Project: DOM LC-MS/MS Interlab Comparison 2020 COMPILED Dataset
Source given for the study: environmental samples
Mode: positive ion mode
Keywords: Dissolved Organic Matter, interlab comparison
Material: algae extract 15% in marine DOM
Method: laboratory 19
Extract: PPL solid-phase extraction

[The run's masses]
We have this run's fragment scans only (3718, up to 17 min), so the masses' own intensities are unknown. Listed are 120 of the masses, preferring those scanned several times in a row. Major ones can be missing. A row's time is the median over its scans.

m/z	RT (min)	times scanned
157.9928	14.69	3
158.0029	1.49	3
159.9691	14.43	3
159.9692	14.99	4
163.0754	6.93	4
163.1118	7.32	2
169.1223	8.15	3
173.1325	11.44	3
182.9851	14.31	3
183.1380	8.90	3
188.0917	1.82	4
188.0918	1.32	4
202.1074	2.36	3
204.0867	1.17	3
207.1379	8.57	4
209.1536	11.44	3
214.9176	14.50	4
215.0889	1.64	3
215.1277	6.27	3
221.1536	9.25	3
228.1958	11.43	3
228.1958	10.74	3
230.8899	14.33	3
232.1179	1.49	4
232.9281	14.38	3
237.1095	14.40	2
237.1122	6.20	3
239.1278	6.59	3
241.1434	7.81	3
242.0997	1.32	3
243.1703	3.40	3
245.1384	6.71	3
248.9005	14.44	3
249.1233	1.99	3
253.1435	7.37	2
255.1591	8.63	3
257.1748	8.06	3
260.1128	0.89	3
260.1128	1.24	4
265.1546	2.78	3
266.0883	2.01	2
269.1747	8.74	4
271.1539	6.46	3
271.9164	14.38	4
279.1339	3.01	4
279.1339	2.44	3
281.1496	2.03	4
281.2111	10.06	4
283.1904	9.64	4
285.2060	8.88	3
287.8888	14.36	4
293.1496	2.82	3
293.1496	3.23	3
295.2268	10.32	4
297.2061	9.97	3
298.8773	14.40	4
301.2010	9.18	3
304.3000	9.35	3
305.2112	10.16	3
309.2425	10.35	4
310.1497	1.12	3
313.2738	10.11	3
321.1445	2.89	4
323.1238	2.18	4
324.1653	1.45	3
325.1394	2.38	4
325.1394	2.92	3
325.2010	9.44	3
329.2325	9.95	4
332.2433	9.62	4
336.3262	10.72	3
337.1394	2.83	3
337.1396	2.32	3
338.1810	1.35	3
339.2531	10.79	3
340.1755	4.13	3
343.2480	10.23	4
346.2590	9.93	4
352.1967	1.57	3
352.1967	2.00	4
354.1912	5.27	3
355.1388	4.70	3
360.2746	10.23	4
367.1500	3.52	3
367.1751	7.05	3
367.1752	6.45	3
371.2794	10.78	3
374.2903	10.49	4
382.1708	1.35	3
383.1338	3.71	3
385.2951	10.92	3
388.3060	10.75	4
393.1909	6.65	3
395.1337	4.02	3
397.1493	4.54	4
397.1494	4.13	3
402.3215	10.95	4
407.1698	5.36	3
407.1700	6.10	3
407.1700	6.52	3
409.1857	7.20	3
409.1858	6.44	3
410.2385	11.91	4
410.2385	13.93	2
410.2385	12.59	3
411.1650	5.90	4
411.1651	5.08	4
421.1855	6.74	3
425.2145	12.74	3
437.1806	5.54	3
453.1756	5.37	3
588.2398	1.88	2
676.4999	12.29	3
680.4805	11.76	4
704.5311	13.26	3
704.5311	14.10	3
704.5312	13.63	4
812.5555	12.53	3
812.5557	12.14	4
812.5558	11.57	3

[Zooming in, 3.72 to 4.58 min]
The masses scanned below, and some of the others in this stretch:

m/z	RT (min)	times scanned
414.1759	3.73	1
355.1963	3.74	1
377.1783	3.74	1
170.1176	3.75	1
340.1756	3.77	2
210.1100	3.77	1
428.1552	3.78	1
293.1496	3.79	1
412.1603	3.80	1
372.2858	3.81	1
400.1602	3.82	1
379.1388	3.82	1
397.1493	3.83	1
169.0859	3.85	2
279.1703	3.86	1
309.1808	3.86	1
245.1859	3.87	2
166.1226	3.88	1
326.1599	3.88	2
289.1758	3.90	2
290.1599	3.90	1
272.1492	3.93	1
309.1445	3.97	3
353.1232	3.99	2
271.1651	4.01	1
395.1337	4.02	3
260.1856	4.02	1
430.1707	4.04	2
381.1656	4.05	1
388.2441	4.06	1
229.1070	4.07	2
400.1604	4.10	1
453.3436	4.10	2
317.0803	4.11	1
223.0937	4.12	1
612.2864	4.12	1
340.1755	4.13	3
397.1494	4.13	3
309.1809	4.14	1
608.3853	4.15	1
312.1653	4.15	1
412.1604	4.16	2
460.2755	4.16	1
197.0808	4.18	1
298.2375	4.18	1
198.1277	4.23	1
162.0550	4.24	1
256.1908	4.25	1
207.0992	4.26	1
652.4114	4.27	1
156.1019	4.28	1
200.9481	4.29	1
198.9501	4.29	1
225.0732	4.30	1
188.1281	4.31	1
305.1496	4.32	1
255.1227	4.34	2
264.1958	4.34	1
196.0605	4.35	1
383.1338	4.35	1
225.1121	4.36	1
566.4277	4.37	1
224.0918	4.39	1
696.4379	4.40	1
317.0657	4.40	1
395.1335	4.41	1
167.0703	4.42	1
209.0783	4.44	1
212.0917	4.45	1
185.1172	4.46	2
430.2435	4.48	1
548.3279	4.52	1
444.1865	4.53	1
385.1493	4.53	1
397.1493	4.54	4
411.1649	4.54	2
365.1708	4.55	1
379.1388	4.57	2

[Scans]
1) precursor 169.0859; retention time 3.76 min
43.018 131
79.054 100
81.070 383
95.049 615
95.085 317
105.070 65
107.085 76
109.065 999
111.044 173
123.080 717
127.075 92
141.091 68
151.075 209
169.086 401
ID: The ion is C9H13O3+.
Peak formulas, by exact mass:
  169.086 C9H13O3+ precursor
  151.075 C9H11O2+ (loss of H2O)
  141.091 C8H13O2+ (loss of CO)
  127.075 C7H11O2+ (loss of C2H2O)
  111.044 C6H7O2+ (loss of C3H6O)
  109.065 C7H9O+ (loss of C2H4O2)
  107.085 C8H11+ (loss of CH2O3)
  105.070 C8H9+ (loss of CH2O2 + H2O)
  95.085 C7H11+ (loss of C2H2O3)
  95.049 C6H7O+ (loss of C3H6O2)
  81.070 C6H9+ (loss of C3H4O3)
  79.054 C6H7+ (loss of C3H6O3)
  43.018 C2H3O+

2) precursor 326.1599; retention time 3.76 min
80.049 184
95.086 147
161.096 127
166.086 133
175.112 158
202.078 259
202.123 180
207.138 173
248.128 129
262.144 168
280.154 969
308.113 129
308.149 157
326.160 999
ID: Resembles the [M+H]+ spectrum of 3-Pyrrolidineacetic acid, 2-carboxy-4-[(1Z,3E,5R)-5-carboxy-1-methyl-1,3-hexadien-1-yl]-, (2S,3S,4S)- (CC(=CC=CC(C)C(=O)O)C1CNC(C(=O)O)C1CC(=O)O, m/z 312.1442); the precursor differs by +CH2. (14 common, 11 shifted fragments) Formula C16H23NO6, [M+H]+. The formula is firmer than the structure.
Peak formulas, by exact mass:
  326.160 C16H24NO6+ precursor
  308.149 C16H22NO5+ (loss of H2O)
  280.154 C15H22NO4+ (loss of CH2O2)
  262.144 C15H20NO3+ (loss of CH2O2 + H2O)
  248.128 C14H18NO3+ (loss of C2H6O3)
  207.138 C13H19O2+
  202.123 C13H16NO+
  175.112 C12H15O+
  166.086 C9H12NO2+
  161.096 C11H13O+
  95.086 C7H11+
  80.049 C5H6N+

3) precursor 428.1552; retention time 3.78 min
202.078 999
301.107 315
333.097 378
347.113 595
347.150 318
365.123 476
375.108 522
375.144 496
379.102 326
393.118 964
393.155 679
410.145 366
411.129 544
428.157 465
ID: The ion is C19H26NO10+.
Peak formulas, by exact mass:
  428.157 C19H26NO10+ precursor
  411.129 C19H23O10+ (loss of NH3)
  410.145 C19H24NO9+ (loss of H2O)
  393.118 C19H21O9+ (loss of H2O + NH3)
  379.102 C18H19O9+
  375.108 C19H19O8+ (loss of 2 H2O + NH3)
  365.123 C18H21O8+ (loss of CH5NO2)
  347.113 C18H19O7+
  333.097 C17H17O7+
  301.107 C17H17O5+

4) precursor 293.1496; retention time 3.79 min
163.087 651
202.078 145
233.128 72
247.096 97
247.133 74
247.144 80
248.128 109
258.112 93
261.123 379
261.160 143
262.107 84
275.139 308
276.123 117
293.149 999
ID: The ion is C15H21N2O4+.
Peak formulas, by exact mass:
  293.149 C15H21N2O4+ precursor
  276.123 C15H18NO4+ (loss of NH3)
  275.139 C15H19N2O3+ (loss of H2O)
  262.107 C14H16NO4+ (loss of CH5N)
  261.123 C14H17N2O3+ (loss of CH4O)
  258.112 C15H16NO3+ (loss of H2O + NH3)
  248.128 C14H18NO3+ (loss of CH3NO)
  247.144 C14H19N2O2+ (loss of CH2O2)
  247.096 C14H15O4+ (loss of CH6N2)
  233.128 C13H17N2O2+ (loss of C2H4O2)
  163.087 C9H11N2O+

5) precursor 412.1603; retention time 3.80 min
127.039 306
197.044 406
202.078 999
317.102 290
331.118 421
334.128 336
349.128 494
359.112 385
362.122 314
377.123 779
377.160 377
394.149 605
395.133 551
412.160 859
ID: The ion is C19H26NO9+.
Peak formulas, by exact mass:
  412.160 C19H26NO9+ precursor
  395.133 C19H23O9+ (loss of NH3)
  394.149 C19H24NO8+ (loss of H2O)
  377.123 C19H21O8+ (loss of H2O + NH3)
  359.112 C19H19O7+ (loss of 2 H2O + NH3)
  349.128 C18H21O7+ (loss of CH5NO2)
  334.128 C17H20NO6+ (loss of C2H6O3)
  331.118 C18H19O6+
  317.102 C17H17O6+
  197.044 C9H9O5+
  127.039 C6H7O3+

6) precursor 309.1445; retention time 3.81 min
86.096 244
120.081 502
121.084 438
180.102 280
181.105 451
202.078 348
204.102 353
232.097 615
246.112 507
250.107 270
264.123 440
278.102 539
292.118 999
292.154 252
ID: The ion is C15H21N2O5+.
Peak formulas, by exact mass:
  292.118 C15H18NO5+ (loss of NH3)
  278.102 C14H16NO5+ (loss of CH5N)
  264.123 C14H18NO4+ (loss of CH3NO)
  250.107 C13H16NO4+ (loss of C2H5NO)
  246.112 C14H16NO3+ (loss of CH5NO2)
  232.097 C13H14NO3+ (loss of C2H7NO2)
  204.102 C12H14NO2+
  180.102 C10H14NO2+
  120.081 C8H10N+
  86.096 C5H12N+

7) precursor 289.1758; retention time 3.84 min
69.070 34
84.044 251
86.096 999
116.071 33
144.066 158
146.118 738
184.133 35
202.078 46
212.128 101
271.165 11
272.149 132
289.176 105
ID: Likely formula C13H24N2O5 ([M+H]+, ion C13H25N2O5+). Class: Carboxylic acids and derivatives.
Peak formulas, by exact mass:
  289.176 C13H25N2O5+ precursor
  272.149 C13H22NO5+ (loss of NH3)
  212.128 C11H18NO3+ (loss of C2H7NO2)
  146.118 C7H16NO2+
  144.066 C6H10NO3+
  86.096 C5H12N+
  84.044 C4H6NO+
Candidates for C13H24N2O5 [M+H]+, with the chance of each:
  COC(=O)C(N)CCC(=O)NC(CC(C)C)C(=O)OC (in silico) 13%
  something else 87%

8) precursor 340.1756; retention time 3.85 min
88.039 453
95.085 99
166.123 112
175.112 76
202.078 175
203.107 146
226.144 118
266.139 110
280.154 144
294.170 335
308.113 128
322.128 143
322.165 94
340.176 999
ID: Likely formula C17H25NO6 ([M+H]+, ion C17H26NO6+).
Peak formulas, by exact mass:
  340.176 C17H26NO6+ precursor
  322.165 C17H24NO5+ (loss of H2O)
  294.170 C16H24NO4+ (loss of CH2O2)
  280.154 C15H22NO4+ (loss of C2H4O2)
  266.139 C14H20NO4+ (loss of C3H6O2)
  226.144 C12H20NO3+
  203.107 C13H15O2+
  175.112 C12H15O+
  166.123 C10H16NO+
  95.085 C7H11+
  88.039 C3H6NO2+

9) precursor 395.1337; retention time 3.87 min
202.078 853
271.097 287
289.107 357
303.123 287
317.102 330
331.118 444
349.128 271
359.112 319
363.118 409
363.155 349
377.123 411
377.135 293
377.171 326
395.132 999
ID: Likely formula C19H22O9 ([M+H]+, ion C19H23O9+).
Peak formulas, by exact mass:
  395.132 C19H23O9+ precursor
  377.123 C19H21O8+ (loss of H2O)
  359.112 C19H19O7+ (loss of 2 H2O)
  349.128 C18H21O7+ (loss of CH2O2)
  331.118 C18H19O6+ (loss of CH2O2 + H2O)
  317.102 C17H17O6+ (loss of C2H6O3)
  303.123 C17H19O5+ (loss of C2H4O4)
  289.107 C16H17O5+
  271.097 C16H15O4+

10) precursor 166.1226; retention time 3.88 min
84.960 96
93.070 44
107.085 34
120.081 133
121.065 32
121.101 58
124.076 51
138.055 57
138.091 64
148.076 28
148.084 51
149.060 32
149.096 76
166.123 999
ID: The ion is C10H16NO+.
Peak formulas, by exact mass:
  166.123 C10H16NO+ precursor
  149.096 C10H13O+ (loss of NH3)
  138.091 C8H12NO+ (loss of C2H4)
  124.076 C7H10NO+ (loss of C3H6)
  121.065 C8H9O+ (loss of C2H7N)
  120.081 C8H10N+ (loss of C2H6O)
  107.085 C8H11+ (loss of C2H5NO)
  93.070 C7H9+ (loss of C3H7NO)

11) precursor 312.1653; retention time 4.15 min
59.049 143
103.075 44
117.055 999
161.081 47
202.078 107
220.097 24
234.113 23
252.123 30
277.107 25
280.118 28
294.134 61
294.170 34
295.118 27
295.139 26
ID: Likely formula C12H22O8 ([M+NH4]+, ion C12H26NO8+).
Peak formulas, by exact mass:
  161.081 C7H13O4+
  117.055 C5H9O3+
  103.075 C5H11O2+
  59.049 C3H7O+
Candidates for C12H22O8 [M+NH4]+, with the chance of each:
  COC(=O)COCCOCCOCCOCC(=O)OC 9%
  CC(O)C(=O)OCCOCCOCCOC(=O)C(C)O 8%
  O=C(O)CCOCCOCCOCCOCCC(=O)O 6%
  COCC(=O)OCCOCCOCCOC(=O)COC 4%
  something else 73%

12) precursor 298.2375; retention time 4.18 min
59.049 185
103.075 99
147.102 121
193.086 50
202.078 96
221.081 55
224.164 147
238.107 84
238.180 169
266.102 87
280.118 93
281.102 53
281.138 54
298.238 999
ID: Ion formula probably C17H32NO3+.

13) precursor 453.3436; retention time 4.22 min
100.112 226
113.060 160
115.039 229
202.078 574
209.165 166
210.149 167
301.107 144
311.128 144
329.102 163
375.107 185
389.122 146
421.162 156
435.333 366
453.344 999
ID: The ion is C24H45N4O4+. This scan alone may not settle the call.

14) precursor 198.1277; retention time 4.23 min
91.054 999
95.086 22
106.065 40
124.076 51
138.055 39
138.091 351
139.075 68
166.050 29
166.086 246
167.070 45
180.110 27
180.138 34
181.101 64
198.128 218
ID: Ion formula probably C14H16N+. The call may need more than this one scan.
Peak formulas, by exact mass:
  198.128 C14H16N+ precursor
  181.101 C14H13+ (loss of NH3)
  91.054 C7H7+

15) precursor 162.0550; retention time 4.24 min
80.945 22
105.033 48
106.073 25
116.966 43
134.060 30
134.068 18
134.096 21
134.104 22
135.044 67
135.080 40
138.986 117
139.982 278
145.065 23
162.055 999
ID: Ion formula probably C9H8NO2+.

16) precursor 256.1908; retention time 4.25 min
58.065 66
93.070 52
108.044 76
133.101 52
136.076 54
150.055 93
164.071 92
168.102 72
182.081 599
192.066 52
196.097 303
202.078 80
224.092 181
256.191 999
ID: The ion is C14H26NO3+. This scan alone may not settle the call.

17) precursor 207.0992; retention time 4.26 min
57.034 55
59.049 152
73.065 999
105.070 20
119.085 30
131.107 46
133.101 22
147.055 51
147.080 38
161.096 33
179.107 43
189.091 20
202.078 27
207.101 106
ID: The ion is C10H16NaO3+. Another ion of the same compound would help confirm this.
Peak formulas, by exact mass:
  207.101 C10H16NaO3+ precursor
  131.107 C7H15O2+ (loss of C3HNaO)
  73.065 C4H9O+
  59.049 C3H7O+
  57.034 C3H5O+

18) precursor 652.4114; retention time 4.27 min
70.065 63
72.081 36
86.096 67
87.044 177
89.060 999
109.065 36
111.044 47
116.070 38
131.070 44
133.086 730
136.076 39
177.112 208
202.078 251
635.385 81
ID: Likely HO-PEG14-OH, OCCOCCOCCOCCOCCOCCOCCOCCOCCOCCOCCOCCOCCOCCO (C28H58O15, [M+NH4]+). Class: Organooxygen compounds.
Peak formulas, by exact mass:
  635.385 C28H59O15+ (loss of NH3)
  177.112 C8H17O4+
  133.086 C6H13O3+
  131.070 C6H11O3+
  111.044 C6H7O2+
  89.060 C4H9O2+
  87.044 C4H7O2+
Candidates for C28H58O15 [M+NH4]+, with the chance of each:
  HO-PEG14-OH, OCCOCCOCCOCCOCCOCCOCCOCCOCCOCCOCCOCCOCCOCCO 81%
  something else 19%

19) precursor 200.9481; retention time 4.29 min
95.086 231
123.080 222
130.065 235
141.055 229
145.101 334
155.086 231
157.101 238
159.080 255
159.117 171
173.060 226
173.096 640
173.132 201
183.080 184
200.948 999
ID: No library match. No confident formula.

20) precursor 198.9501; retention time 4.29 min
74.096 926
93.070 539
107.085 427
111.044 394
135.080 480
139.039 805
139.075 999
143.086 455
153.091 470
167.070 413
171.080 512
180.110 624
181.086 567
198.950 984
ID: The ion is C6H4BrN2O+. Another ion of the same compound would help confirm this. Much of the strong signal is not assigned to this ion.

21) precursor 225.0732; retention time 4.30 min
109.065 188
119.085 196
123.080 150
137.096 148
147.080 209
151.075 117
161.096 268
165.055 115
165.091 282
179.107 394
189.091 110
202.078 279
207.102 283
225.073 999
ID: Ion formula probably C9H14NaO5+.

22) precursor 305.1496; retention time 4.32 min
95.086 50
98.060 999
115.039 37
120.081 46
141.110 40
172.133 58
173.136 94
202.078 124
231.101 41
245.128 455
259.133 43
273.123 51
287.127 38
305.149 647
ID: Ion formula probably C16H21N2O4+.
Peak formulas, by exact mass:
  305.149 C16H21N2O4+ precursor
  273.123 C15H17N2O3+ (loss of CH4O)
  245.128 C14H17N2O2+ (loss of C2H4O2)
  231.101 C14H15O3+ (loss of C2H6N2O)
  120.081 C8H10N+
  98.060 C5H8NO+
  95.086 C7H11+

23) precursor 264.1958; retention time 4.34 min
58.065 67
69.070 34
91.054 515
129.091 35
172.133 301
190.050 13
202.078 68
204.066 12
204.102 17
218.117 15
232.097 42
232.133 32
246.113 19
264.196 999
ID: Likely formula C16H26NO2 ([M]+, ion C16H26NO2+).
Peak formulas, by exact mass:
  264.196 C16H26NO2+ precursor
  172.133 C9H18NO2+ (loss of C7H8)
  129.091 C7H13O2+
  91.054 C7H7+
  69.070 C5H9+
  58.065 C3H8N+
Candidates for C16H26NO2 [M]+, with the chance of each:
  COC(=O)CCCCC[N+](C)(C)Cc1ccccc1 (in silico) 7%
  C[N+](C)(CCCCCCC(=O)O)Cc1ccccc1 (in silico) 4%
  something else 89%

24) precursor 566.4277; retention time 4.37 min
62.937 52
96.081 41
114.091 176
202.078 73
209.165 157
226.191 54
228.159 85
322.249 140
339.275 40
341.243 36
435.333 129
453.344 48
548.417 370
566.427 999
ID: Tentatively O=C1CCCCCNC(=O)CCCCCNC(=O)CCCCCNC(=O)CCCCCNC(=O)CCCCCN1 (C30H55N5O5, [M+H]+).
Peak formulas, by exact mass:
  566.427 C30H56N5O5+ precursor
  548.417 C30H54N5O4+ (loss of H2O)
  453.344 C24H45N4O4+
  435.333 C24H43N4O3+
  341.243 C18H33N2O4+
  339.275 C18H35N4O2+
  322.249 C18H32N3O2+
  228.159 C12H22NO3+
  226.191 C12H24N3O+
  209.165 C12H21N2O+
  114.091 C6H12NO+
  96.081 C6H10N+
Candidates for C30H55N5O5 [M+H]+, with the chance of each:
  O=C1CCCCCNC(=O)CCCCCNC(=O)CCCCCNC(=O)CCCCCNC(=O)CCCCCN1 57%
  something else 43%

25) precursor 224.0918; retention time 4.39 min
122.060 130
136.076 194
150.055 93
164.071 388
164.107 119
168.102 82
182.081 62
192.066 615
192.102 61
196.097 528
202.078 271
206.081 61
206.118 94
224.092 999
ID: The ion is C11H14NO4+.
Peak formulas, by exact mass:
  224.092 C11H14NO4+ precursor
  206.081 C11H12NO3+ (loss of H2O)
  196.097 C10H14NO3+ (loss of CO)
  192.066 C10H10NO3+ (loss of CH4O)
  182.081 C9H12NO3+ (loss of C2H2O)
  168.102 C9H14NO2+ (loss of C2O2)
  164.071 C9H10NO2+ (loss of C2H4O2)
  150.055 C8H8NO2+ (loss of C3H6O2)
  136.076 C8H10NO+ (loss of C3H4O3)
  122.060 C7H8NO+

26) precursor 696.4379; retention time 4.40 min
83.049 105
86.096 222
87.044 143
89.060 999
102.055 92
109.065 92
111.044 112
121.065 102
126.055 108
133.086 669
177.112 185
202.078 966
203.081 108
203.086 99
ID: Ion formula probably C30H66NO16+.
Peak formulas, by exact mass:
  203.086 C16H11+
  177.112 C8H17O4+
  133.086 C6H13O3+
  121.065 C8H9O+
  111.044 C6H7O2+
  109.065 C7H9O+
  89.060 C4H9O2+
  87.044 C4H7O2+
  83.049 C5H7O+

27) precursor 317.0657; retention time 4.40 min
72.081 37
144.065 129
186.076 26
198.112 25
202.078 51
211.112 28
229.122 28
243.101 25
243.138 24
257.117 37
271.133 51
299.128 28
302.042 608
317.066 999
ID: Ion formula probably C16H13O7+.
Peak formulas, by exact mass:
  317.066 C16H13O7+ precursor
  302.042 C15H10O7+•

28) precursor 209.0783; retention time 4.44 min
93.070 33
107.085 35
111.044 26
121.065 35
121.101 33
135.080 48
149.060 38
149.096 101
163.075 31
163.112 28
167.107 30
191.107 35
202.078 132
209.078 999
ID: Ion formula probably C9H14NaO4+.

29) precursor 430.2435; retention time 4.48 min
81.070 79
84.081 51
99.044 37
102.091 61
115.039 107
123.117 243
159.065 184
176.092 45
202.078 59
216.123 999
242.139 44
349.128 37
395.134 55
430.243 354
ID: Tentatively COC(=O)CCC(=O)OCCN1C(C)(C)CC(OC(=O)CCC(=O)OC)CC1(C)C or a related isomer (C21H35NO8, [M+H]+). Class: Carboxylic acids and derivatives.
Peak formulas, by exact mass:
  430.243 C21H36NO8+ precursor
  242.139 C12H20NO4+
  216.123 C10H18NO4+
  176.092 C7H14NO4+
  159.065 C7H11O4+
  123.117 C9H15+
  115.039 C5H7O3+
  102.091 C5H12NO+
  84.081 C5H10N+
  81.070 C6H9+
Candidates for C21H35NO8 [M+H]+, with the chance of each:
  COC(=O)CCC(=O)OCCN1C(C)(C)CC(OC(=O)CCC(=O)OC)CC1(C)C 27%
  CC1(C)CC(OC(=O)CCCC(=O)O)CC(C)(C)N1CCOC(=O)CCCC(=O)O (in silico) 3%
  something else 70%

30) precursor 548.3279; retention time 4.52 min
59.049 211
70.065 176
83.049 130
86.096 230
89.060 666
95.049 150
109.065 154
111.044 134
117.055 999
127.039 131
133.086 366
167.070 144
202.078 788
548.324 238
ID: Ion formula probably C23H50NO13+. Class: Carboxylic acids and derivatives. This scan alone may not settle the call.
Peak formulas, by exact mass:
  548.324 C23H50NO13+ precursor
  167.070 C9H11O3+
  133.086 C6H13O3+
  127.039 C6H7O3+
  117.055 C5H9O3+
  111.044 C6H7O2+
  109.065 C7H9O+
  95.049 C6H7O+
  89.060 C4H9O2+
  83.049 C5H7O+
  59.049 C3H7O+

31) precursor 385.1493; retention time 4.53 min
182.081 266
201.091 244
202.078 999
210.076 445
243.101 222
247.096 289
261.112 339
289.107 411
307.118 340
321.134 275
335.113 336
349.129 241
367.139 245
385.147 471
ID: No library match. No confident formula. Precursor loses H2O to 367.139, 2 H2O to 349.129, CH2O2 + H2O to 321.134.

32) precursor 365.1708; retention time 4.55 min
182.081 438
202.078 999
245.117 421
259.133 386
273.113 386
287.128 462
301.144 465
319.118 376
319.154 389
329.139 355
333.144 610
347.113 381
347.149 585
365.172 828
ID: Ion formula probably C18H25N2O6+. This scan alone may not settle the call.
Peak formulas, by exact mass:
  365.172 C18H25N2O6+ precursor
  333.144 C17H21N2O5+ (loss of CH4O)
  319.118 C17H19O6+ (loss of CH6N2)
  287.128 C17H19O4+ (loss of CH6N2O2)
  273.113 C16H17O4+ (loss of C2H8N2O2)
  259.133 C16H19O3+
  245.117 C15H17O3+
  182.081 C9H12NO3+

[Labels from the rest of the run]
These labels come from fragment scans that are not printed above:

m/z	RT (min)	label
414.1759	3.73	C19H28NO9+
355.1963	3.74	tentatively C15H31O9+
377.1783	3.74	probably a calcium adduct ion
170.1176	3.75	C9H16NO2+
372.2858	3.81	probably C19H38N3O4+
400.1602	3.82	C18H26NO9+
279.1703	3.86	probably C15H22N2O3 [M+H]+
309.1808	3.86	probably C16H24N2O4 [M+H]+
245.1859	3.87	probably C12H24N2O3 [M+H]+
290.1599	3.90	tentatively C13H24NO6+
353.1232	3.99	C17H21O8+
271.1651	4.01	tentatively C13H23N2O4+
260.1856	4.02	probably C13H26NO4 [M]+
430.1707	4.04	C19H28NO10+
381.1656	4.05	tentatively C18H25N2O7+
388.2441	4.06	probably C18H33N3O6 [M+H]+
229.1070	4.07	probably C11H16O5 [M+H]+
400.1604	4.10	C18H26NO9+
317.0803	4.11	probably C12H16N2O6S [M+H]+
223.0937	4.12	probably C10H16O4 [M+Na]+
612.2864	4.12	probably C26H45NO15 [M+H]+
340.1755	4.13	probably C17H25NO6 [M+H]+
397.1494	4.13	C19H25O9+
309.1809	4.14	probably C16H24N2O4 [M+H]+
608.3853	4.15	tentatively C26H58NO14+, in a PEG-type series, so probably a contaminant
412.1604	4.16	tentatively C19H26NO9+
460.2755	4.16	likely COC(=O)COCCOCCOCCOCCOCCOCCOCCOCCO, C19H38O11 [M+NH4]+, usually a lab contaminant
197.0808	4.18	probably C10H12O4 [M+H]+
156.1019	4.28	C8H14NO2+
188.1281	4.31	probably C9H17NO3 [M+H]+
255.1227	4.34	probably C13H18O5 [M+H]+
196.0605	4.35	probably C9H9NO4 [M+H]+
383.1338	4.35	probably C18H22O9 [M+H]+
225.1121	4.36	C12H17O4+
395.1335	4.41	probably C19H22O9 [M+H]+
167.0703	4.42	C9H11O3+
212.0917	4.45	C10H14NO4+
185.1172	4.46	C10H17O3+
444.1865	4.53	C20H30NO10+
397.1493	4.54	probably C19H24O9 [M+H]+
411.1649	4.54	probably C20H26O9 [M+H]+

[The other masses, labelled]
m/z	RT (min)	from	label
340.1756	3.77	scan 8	probably C17H25NO6 [M+H]+
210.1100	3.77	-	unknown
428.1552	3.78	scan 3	C19H26NO10+
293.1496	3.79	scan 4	C15H21N2O4+
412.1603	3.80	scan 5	C19H26NO9+
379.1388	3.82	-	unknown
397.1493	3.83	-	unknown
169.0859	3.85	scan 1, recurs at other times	C9H13O3+ (perhaps background, or a peak's tail)
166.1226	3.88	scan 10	C10H16NO+
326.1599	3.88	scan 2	probably C16H23NO6 [M+H]+
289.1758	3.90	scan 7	probably C13H24N2O5 [M+H]+
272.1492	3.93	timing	probably [M+H-NH3]+ of the molecule that gives 289.1758 (C13H24N2O5)
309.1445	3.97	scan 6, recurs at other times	C15H21N2O5+ (perhaps background, or a peak's tail)
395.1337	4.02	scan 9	probably C19H22O9 [M+H]+
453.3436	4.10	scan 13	probably C24H45N4O4+
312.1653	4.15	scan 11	probably C12H22O8 [M+NH4]+
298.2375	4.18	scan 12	tentatively C17H32NO3+
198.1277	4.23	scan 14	tentatively C14H16N+
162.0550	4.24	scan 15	tentatively C9H8NO2+
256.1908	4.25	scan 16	probably C14H26NO3+
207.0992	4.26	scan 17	probably C10H16NaO3+
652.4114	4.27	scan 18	likely HO-PEG14-OH, C28H58O15 [M+NH4]+, usually a lab contaminant
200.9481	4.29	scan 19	unknown
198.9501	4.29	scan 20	probably C6H4BrN2O+ (the spectrum may be mixed)
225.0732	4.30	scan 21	tentatively C9H14NaO5+
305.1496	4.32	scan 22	tentatively C16H21N2O4+
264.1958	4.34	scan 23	probably C16H26NO2 [M]+
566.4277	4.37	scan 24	tentatively O=C1CCCCCNC(=O)CCCCCNC(=O)CCCCCNC(=O)CCCCCNC(=O)CCCCCN1, C30H55N5O5 [M+H]+, usually a lab contaminant
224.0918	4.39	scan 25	C11H14NO4+
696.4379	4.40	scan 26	tentatively C30H66NO16+, in a PEG-type series, so probably a contaminant
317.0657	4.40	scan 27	tentatively C16H13O7+
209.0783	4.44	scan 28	tentatively C9H14NaO4+
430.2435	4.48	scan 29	tentatively COC(=O)CCC(=O)OCCN1C(C)(C)CC(OC(=O)CCC(=O)OC)CC1(C)C or an isomer, C21H35NO8 [M+H]+, usually a lab contaminant
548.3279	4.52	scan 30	tentatively C23H50NO13+
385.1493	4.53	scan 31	unknown
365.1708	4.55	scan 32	tentatively C18H25N2O6+
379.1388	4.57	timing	probably [M+H-H2O]+ of the molecule that gives 397.1493 (C19H24O9)

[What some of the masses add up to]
- At 3.90 min, 2 masses probably come from one molecule, C13H24N2O5: 289.1758 [M+H]+ and 272.1492 [M+H-NH3]+.
- At 4.54 min, 2 masses probably come from one molecule, C19H24O9: 397.1493 [M+H]+ and 379.1388 [M+H-H2O]+.